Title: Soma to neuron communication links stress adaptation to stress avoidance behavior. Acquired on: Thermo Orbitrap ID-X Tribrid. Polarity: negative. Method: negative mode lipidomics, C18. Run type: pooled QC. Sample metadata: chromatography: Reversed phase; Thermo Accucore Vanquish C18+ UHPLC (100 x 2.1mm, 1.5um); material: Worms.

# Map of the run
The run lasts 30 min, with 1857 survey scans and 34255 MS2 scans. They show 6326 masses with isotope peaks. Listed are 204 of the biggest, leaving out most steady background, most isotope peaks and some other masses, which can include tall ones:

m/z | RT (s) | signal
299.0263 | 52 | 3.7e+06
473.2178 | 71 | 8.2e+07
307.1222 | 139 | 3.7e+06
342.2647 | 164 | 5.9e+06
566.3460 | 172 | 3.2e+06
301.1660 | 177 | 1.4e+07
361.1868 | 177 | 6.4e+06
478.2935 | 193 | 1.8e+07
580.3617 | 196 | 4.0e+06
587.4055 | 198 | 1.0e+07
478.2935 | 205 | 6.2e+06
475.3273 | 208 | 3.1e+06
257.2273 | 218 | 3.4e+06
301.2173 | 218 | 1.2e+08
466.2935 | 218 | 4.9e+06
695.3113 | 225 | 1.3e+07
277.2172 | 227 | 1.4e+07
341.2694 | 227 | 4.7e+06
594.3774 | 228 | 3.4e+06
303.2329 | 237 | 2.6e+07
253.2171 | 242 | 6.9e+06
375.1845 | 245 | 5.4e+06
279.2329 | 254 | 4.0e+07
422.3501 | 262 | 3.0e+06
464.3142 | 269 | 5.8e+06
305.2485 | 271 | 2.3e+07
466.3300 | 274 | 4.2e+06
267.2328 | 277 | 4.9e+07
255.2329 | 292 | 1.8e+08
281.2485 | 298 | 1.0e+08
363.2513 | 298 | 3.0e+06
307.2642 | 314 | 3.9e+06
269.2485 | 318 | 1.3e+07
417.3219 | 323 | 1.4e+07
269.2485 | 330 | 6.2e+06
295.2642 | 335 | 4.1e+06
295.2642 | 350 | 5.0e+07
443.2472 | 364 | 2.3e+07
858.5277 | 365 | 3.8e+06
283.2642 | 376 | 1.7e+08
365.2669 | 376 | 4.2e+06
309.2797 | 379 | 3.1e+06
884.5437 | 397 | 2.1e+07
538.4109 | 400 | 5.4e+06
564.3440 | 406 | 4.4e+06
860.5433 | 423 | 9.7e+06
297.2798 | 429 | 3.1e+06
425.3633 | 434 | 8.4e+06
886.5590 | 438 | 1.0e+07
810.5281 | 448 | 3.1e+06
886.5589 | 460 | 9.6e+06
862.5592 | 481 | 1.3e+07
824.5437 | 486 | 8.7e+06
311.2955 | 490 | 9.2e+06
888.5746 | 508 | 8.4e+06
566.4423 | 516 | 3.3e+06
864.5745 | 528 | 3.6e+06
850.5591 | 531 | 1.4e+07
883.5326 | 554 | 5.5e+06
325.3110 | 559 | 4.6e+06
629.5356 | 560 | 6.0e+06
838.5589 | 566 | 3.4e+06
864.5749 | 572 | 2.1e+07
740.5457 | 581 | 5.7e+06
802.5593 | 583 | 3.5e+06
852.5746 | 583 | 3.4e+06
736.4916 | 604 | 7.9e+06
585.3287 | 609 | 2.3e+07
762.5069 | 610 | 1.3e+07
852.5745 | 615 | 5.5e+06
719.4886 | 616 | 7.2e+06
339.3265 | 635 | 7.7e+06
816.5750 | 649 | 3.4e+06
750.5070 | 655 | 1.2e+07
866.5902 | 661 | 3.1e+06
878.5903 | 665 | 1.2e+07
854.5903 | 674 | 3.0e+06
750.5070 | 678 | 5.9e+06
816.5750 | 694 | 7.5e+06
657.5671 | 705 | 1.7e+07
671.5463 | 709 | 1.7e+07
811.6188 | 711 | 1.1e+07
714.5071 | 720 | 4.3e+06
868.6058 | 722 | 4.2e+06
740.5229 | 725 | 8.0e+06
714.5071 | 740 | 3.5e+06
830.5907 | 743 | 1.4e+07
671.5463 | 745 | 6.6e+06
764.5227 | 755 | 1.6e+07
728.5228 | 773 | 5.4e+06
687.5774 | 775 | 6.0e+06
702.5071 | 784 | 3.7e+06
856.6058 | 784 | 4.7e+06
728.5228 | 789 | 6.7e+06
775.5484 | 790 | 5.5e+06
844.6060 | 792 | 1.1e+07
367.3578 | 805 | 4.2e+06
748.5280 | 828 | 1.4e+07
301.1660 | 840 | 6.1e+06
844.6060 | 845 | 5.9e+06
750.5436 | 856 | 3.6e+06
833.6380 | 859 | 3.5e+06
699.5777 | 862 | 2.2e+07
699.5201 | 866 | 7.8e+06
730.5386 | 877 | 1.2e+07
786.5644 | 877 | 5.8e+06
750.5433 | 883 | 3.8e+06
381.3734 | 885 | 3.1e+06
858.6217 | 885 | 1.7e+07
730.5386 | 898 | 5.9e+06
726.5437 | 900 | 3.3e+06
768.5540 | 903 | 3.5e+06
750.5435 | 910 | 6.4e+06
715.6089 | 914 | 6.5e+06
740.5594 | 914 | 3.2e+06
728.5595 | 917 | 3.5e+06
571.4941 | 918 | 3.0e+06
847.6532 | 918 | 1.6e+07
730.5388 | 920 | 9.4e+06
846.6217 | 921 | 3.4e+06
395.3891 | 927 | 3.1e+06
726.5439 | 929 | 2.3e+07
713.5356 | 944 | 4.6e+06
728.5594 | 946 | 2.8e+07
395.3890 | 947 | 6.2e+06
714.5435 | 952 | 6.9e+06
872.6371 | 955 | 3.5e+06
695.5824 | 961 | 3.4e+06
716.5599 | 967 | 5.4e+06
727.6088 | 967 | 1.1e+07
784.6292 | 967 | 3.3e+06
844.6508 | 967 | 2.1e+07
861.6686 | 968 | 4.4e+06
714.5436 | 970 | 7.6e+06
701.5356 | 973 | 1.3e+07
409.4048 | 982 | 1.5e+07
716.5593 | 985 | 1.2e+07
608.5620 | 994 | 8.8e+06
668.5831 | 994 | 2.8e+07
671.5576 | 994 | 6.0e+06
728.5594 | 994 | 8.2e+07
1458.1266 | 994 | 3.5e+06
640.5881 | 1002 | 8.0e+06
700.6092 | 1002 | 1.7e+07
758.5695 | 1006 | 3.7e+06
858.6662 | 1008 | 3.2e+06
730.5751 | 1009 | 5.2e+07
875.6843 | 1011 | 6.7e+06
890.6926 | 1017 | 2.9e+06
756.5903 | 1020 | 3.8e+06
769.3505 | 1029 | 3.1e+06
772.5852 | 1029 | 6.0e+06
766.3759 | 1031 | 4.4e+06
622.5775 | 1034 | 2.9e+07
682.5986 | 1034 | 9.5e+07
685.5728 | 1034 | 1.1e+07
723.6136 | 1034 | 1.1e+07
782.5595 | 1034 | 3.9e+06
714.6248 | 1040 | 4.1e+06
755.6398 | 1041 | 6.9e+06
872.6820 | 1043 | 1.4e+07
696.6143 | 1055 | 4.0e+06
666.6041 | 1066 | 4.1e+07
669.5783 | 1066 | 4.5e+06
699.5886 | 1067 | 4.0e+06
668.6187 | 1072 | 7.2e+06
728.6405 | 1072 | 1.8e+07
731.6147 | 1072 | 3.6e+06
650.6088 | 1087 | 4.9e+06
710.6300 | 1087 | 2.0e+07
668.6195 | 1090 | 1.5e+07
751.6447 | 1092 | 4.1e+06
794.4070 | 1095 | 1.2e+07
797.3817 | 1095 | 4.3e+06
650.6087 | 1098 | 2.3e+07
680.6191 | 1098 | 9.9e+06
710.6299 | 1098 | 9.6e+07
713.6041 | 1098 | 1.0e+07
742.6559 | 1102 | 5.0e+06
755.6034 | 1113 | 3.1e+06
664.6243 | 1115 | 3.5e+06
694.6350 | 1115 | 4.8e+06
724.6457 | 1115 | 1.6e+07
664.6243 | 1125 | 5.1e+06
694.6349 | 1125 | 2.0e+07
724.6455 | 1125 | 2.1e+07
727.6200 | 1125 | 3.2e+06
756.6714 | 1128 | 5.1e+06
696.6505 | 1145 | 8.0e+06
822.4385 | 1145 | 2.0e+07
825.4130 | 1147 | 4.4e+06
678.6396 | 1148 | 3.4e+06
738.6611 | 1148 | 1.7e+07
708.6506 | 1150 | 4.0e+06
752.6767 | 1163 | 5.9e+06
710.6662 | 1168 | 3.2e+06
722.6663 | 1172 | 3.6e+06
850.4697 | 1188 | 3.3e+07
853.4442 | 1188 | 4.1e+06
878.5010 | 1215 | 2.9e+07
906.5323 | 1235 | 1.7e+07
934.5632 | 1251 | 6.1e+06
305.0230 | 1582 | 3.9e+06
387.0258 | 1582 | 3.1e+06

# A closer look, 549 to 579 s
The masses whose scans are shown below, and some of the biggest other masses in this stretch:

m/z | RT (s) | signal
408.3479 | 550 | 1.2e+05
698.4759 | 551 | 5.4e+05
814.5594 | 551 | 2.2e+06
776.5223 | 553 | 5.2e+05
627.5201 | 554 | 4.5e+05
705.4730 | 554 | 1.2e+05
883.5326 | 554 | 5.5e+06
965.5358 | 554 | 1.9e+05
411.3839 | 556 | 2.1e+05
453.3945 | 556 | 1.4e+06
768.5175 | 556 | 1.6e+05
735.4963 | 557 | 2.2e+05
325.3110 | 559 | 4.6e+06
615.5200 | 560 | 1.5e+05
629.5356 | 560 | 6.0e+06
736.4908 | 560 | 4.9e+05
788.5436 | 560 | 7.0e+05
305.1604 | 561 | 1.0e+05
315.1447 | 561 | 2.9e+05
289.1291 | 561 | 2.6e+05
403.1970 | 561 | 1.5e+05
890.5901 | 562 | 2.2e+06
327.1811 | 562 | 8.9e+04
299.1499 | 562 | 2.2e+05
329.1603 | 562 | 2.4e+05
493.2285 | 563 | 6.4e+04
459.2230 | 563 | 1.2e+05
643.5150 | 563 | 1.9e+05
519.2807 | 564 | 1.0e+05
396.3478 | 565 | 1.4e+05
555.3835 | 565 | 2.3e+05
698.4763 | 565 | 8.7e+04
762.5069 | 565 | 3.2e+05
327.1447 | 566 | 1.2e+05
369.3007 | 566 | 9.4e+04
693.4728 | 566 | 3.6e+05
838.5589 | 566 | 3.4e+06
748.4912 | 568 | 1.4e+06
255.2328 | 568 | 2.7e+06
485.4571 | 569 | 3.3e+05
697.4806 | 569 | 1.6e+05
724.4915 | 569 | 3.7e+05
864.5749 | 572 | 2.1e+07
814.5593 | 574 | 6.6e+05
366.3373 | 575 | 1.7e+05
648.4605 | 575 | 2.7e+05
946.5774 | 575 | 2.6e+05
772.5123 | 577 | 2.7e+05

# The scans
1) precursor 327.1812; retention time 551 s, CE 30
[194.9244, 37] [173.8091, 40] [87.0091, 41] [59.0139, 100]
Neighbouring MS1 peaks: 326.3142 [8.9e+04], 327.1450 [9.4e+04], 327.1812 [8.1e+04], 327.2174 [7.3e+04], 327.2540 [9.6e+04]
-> Tentative composition C17H27O6-. (p = 0.90) The spectrum may be mixed.
Annotated peaks:
87.0091: C3H3O3-
59.0139: C2H3O2-

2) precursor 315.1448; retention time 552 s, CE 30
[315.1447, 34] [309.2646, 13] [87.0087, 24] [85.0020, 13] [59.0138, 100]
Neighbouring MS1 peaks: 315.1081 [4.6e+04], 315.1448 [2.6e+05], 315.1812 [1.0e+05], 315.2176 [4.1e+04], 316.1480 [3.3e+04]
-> Tentative composition C15H23O7-. This scan alone may not settle the call. (p = 0.84).
Annotated peaks:
315.1447: C15H23O7- precursor
87.0087: C3H3O3-
59.0138: C2H3O2-

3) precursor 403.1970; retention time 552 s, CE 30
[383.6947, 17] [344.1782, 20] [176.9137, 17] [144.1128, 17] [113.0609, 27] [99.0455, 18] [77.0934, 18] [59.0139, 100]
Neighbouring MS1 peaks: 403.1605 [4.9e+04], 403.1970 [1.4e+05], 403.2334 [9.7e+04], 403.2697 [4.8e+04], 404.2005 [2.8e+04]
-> The ion is C19H31O9-. This scan alone may not settle the call. (p = 0.96) The spectrum may be mixed.
Annotated peaks:
113.0609: C6H9O2-
99.0455: C5H7O2-
59.0139: C2H3O2-

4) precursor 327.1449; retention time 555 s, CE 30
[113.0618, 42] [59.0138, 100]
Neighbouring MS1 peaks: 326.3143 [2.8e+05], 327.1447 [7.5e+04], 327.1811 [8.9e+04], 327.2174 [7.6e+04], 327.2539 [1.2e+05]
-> The ion is C16H23O7-. (p = 0.93).
Annotated peaks:
113.0618: C6H9O2-
59.0138: C2H3O2-

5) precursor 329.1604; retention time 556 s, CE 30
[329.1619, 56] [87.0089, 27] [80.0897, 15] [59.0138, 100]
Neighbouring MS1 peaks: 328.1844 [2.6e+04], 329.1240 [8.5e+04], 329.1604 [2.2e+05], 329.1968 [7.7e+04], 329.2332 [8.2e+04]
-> Tentative composition C16H25O7-. (p = 0.74) The spectrum may be mixed.
Annotated peaks:
329.1619: C16H25O7- precursor
87.0089: C3H3O3-
59.0138: C2H3O2-

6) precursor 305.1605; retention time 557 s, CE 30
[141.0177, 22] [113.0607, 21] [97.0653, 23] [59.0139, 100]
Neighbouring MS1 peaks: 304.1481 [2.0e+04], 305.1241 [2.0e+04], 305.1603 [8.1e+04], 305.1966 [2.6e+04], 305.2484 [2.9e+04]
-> The ion is C14H25O7-. This scan alone may not settle the call. (p = 0.95) The spectrum may be mixed.
Annotated peaks:
113.0607: C6H9O2- (loss of C8H16O5)
97.0653: C6H9O-
59.0139: C2H3O2-

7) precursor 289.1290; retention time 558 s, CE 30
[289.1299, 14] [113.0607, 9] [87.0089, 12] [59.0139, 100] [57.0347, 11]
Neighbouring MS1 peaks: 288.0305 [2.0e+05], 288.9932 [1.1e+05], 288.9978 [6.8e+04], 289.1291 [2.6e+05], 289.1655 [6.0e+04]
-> Tentative composition C13H21O7-. (p = 0.77) The spectrum may be mixed.
Annotated peaks:
289.1299: C13H21O7- precursor
113.0607: C6H9O2- (loss of C7H12O5)
87.0089: C3H3O3-
59.0139: C2H3O2-
57.0347: C3H5O-

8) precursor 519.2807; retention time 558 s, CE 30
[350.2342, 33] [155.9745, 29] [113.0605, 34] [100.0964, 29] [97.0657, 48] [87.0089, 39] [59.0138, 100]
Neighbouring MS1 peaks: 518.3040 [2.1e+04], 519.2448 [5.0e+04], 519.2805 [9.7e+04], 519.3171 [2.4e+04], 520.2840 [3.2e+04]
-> Tentative composition C25H43O11-. Another ion of the same compound would help confirm this. (p = 0.66).
Annotated peaks:
113.0605: C6H9O2-
97.0657: C6H9O-
87.0089: C3H3O3-
59.0138: C2H3O2-

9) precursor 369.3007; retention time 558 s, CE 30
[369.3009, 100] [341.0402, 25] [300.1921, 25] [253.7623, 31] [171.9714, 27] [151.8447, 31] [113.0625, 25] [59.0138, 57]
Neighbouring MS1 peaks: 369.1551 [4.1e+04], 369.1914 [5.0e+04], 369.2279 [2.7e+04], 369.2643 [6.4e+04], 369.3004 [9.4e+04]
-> Tentative composition C22H41O4-. Much of the strong signal is not assigned to this ion. The spectrum may be mixed.

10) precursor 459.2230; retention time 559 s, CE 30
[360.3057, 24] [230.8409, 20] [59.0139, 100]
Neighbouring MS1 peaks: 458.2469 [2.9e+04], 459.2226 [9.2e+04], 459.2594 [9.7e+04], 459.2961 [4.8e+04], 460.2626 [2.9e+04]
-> Tentative composition C22H35O10-. This scan alone may not settle the call. (p = 0.70) The spectrum may be mixed.
Annotated peaks:
59.0139: C2H3O2-

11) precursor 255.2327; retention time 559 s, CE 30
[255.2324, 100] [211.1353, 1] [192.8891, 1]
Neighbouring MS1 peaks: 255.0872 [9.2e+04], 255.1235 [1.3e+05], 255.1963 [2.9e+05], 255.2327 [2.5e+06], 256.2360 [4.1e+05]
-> Tentative composition C16H31O2-. This scan alone may not settle the call.

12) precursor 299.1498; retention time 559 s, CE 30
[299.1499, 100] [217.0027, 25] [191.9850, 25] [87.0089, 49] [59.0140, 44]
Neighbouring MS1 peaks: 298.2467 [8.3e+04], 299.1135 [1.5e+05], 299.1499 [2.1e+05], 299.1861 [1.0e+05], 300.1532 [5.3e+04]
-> Tentative composition C15H23O6-. (p = 0.64) The spectrum may be mixed.
Annotated peaks:
299.1499: C15H23O6- precursor
87.0089: C3H3O3-
59.0140: C2H3O2-

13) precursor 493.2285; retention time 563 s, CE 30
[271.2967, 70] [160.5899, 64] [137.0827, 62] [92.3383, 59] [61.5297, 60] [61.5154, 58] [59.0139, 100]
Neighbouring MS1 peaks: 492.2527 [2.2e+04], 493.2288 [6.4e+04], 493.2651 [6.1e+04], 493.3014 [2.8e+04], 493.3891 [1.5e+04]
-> The ion is C22H37O12-. Another ion of the same compound would help confirm this. Much of the strong signal is not assigned to this ion. The spectrum may be mixed.

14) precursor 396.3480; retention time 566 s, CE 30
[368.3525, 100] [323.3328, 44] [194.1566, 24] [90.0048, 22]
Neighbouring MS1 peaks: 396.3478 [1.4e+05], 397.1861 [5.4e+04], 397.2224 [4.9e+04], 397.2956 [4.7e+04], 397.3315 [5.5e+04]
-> The ion is C24H46NO3-. (p = 0.94).
Annotated peaks:
368.3525: C23H46NO2- (loss of CO)
323.3328: C22H43O- (loss of C2H3NO2)

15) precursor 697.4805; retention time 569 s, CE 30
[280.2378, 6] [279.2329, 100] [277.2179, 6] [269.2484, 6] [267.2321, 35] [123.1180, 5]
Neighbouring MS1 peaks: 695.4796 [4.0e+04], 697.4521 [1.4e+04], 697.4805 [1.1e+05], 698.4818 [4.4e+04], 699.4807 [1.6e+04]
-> Likely formula C39H71O8P ([M-H]-, ion C39H70O8P-). (p = 0.99). Likely class: Glycerophospholipids.
Chance of each structure for C39H71O8P [M-H]-:
CCCCCC=CCC=CCCCCCCCC(=O)OC(COC(=O)CCCCCCCC=CCCCCCCC)COP(=O)(O)OC: 0.44
CCC=CCC=CCC=CCCCCCCCCCC(=O)OC(COC(=O)CCCCCCCCCCCCCC)COP(=O)(O)OC: 0.07
CCCCC=CCC=CCCCCCCCC(=O)OC(COC(=O)CCCCCCCC=CCCCCCCCC)COP(=O)(O)OC: 0.04
not listed: 0.45
Annotated peaks:
279.2329: C18H31O2-
277.2179: C18H29O2-
269.2484: C17H33O2-
267.2321: C17H31O2-
123.1180: C9H15-

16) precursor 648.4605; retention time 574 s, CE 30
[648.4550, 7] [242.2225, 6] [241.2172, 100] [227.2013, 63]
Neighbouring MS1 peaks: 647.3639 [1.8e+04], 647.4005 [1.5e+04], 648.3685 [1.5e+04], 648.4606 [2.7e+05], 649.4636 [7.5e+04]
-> Likely formula C34H68NO8P ([M-H]-, ion C34H67NO8P-). (p = 0.99). Likely class: Glycerophospholipids.
Annotated peaks:
648.4550: C34H67NO8P- precursor
241.2172: C15H29O2-
227.2013: C14H27O2-

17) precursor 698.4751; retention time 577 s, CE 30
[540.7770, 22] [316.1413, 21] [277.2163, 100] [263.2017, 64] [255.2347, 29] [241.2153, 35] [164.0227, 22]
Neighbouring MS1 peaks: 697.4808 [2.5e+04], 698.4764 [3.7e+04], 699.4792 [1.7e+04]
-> Likely formula C38H70NO8P ([M-H]-, ion C38H69NO8P-). (p = 0.93). Likely class: Glycerophospholipids. This scan alone may not settle the call.
Annotated peaks:
277.2163: C18H29O2-
263.2017: C17H27O2-

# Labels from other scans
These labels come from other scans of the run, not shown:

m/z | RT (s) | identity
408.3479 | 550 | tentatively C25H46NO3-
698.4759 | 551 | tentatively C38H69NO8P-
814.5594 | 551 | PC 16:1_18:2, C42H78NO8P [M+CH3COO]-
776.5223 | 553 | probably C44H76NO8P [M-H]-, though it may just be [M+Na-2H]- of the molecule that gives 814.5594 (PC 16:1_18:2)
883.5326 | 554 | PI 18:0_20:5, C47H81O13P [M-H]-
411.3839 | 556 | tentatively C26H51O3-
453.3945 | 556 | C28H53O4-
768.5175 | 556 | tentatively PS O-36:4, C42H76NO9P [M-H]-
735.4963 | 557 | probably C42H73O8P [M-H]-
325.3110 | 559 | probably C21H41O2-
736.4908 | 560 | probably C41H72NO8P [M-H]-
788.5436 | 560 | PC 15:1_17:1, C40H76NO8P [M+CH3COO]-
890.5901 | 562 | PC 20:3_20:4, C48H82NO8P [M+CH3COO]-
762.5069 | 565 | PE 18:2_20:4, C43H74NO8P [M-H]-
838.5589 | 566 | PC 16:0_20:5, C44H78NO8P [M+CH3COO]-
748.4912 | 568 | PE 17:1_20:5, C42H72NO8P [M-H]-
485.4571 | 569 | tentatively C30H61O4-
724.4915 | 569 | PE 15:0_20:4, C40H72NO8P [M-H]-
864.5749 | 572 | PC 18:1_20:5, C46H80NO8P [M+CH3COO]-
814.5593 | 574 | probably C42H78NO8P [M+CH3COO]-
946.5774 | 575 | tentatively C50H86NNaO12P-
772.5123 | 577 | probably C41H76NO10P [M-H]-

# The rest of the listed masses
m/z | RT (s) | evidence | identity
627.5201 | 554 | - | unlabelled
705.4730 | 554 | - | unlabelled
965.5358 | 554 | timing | probably [M-H+CH3COONa]- of the molecule that gives 883.5326 (PI 18:0_20:5)
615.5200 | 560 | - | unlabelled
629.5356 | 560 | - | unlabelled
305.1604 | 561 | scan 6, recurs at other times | probably C14H25O7- (the spectrum may be mixed) (perhaps background, or a peak's tail)
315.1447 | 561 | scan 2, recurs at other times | tentatively C15H23O7- (perhaps background, or a peak's tail)
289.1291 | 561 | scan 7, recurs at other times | tentatively C13H21O7- (the spectrum may be mixed) (perhaps background, or a peak's tail)
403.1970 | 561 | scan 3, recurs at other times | probably C19H31O9- (the spectrum may be mixed) (perhaps background, or a peak's tail)
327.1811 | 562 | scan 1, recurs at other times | tentatively C17H27O6- (the spectrum may be mixed) (perhaps background, or a peak's tail)
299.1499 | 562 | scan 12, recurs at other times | tentatively C15H23O6- (the spectrum may be mixed) (perhaps background, or a peak's tail)
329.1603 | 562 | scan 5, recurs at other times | tentatively C16H25O7- (the spectrum may be mixed) (perhaps background, or a peak's tail)
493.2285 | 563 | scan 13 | probably C22H37O12- (the spectrum may be mixed)
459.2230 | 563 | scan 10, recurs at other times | tentatively C22H35O10- (the spectrum may be mixed) (perhaps background, or a peak's tail)
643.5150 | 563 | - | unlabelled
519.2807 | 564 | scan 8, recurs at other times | tentatively C25H43O11- (perhaps background, or a peak's tail)
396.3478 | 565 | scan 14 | C24H46NO3-
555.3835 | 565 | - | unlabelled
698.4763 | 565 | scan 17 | probably C38H70NO8P [M-H]-
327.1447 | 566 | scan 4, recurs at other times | C16H23O7- (perhaps background, or a peak's tail)
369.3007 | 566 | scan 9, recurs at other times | tentatively C22H41O4- (the spectrum may be mixed) (perhaps background, or a peak's tail)
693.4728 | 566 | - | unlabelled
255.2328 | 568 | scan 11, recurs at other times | tentatively C16H31O2- (perhaps background, or a peak's tail)
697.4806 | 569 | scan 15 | probably C39H71O8P [M-H]-
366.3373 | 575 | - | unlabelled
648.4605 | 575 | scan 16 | probably C34H68NO8P [M-H]-

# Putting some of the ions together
- At 554 s, 2 masses probably come from one molecule, PI 18:0_20:5 (C47H81O13P): 883.5326 [M-H]- and 965.5358 [M-H+CH3COONa]-.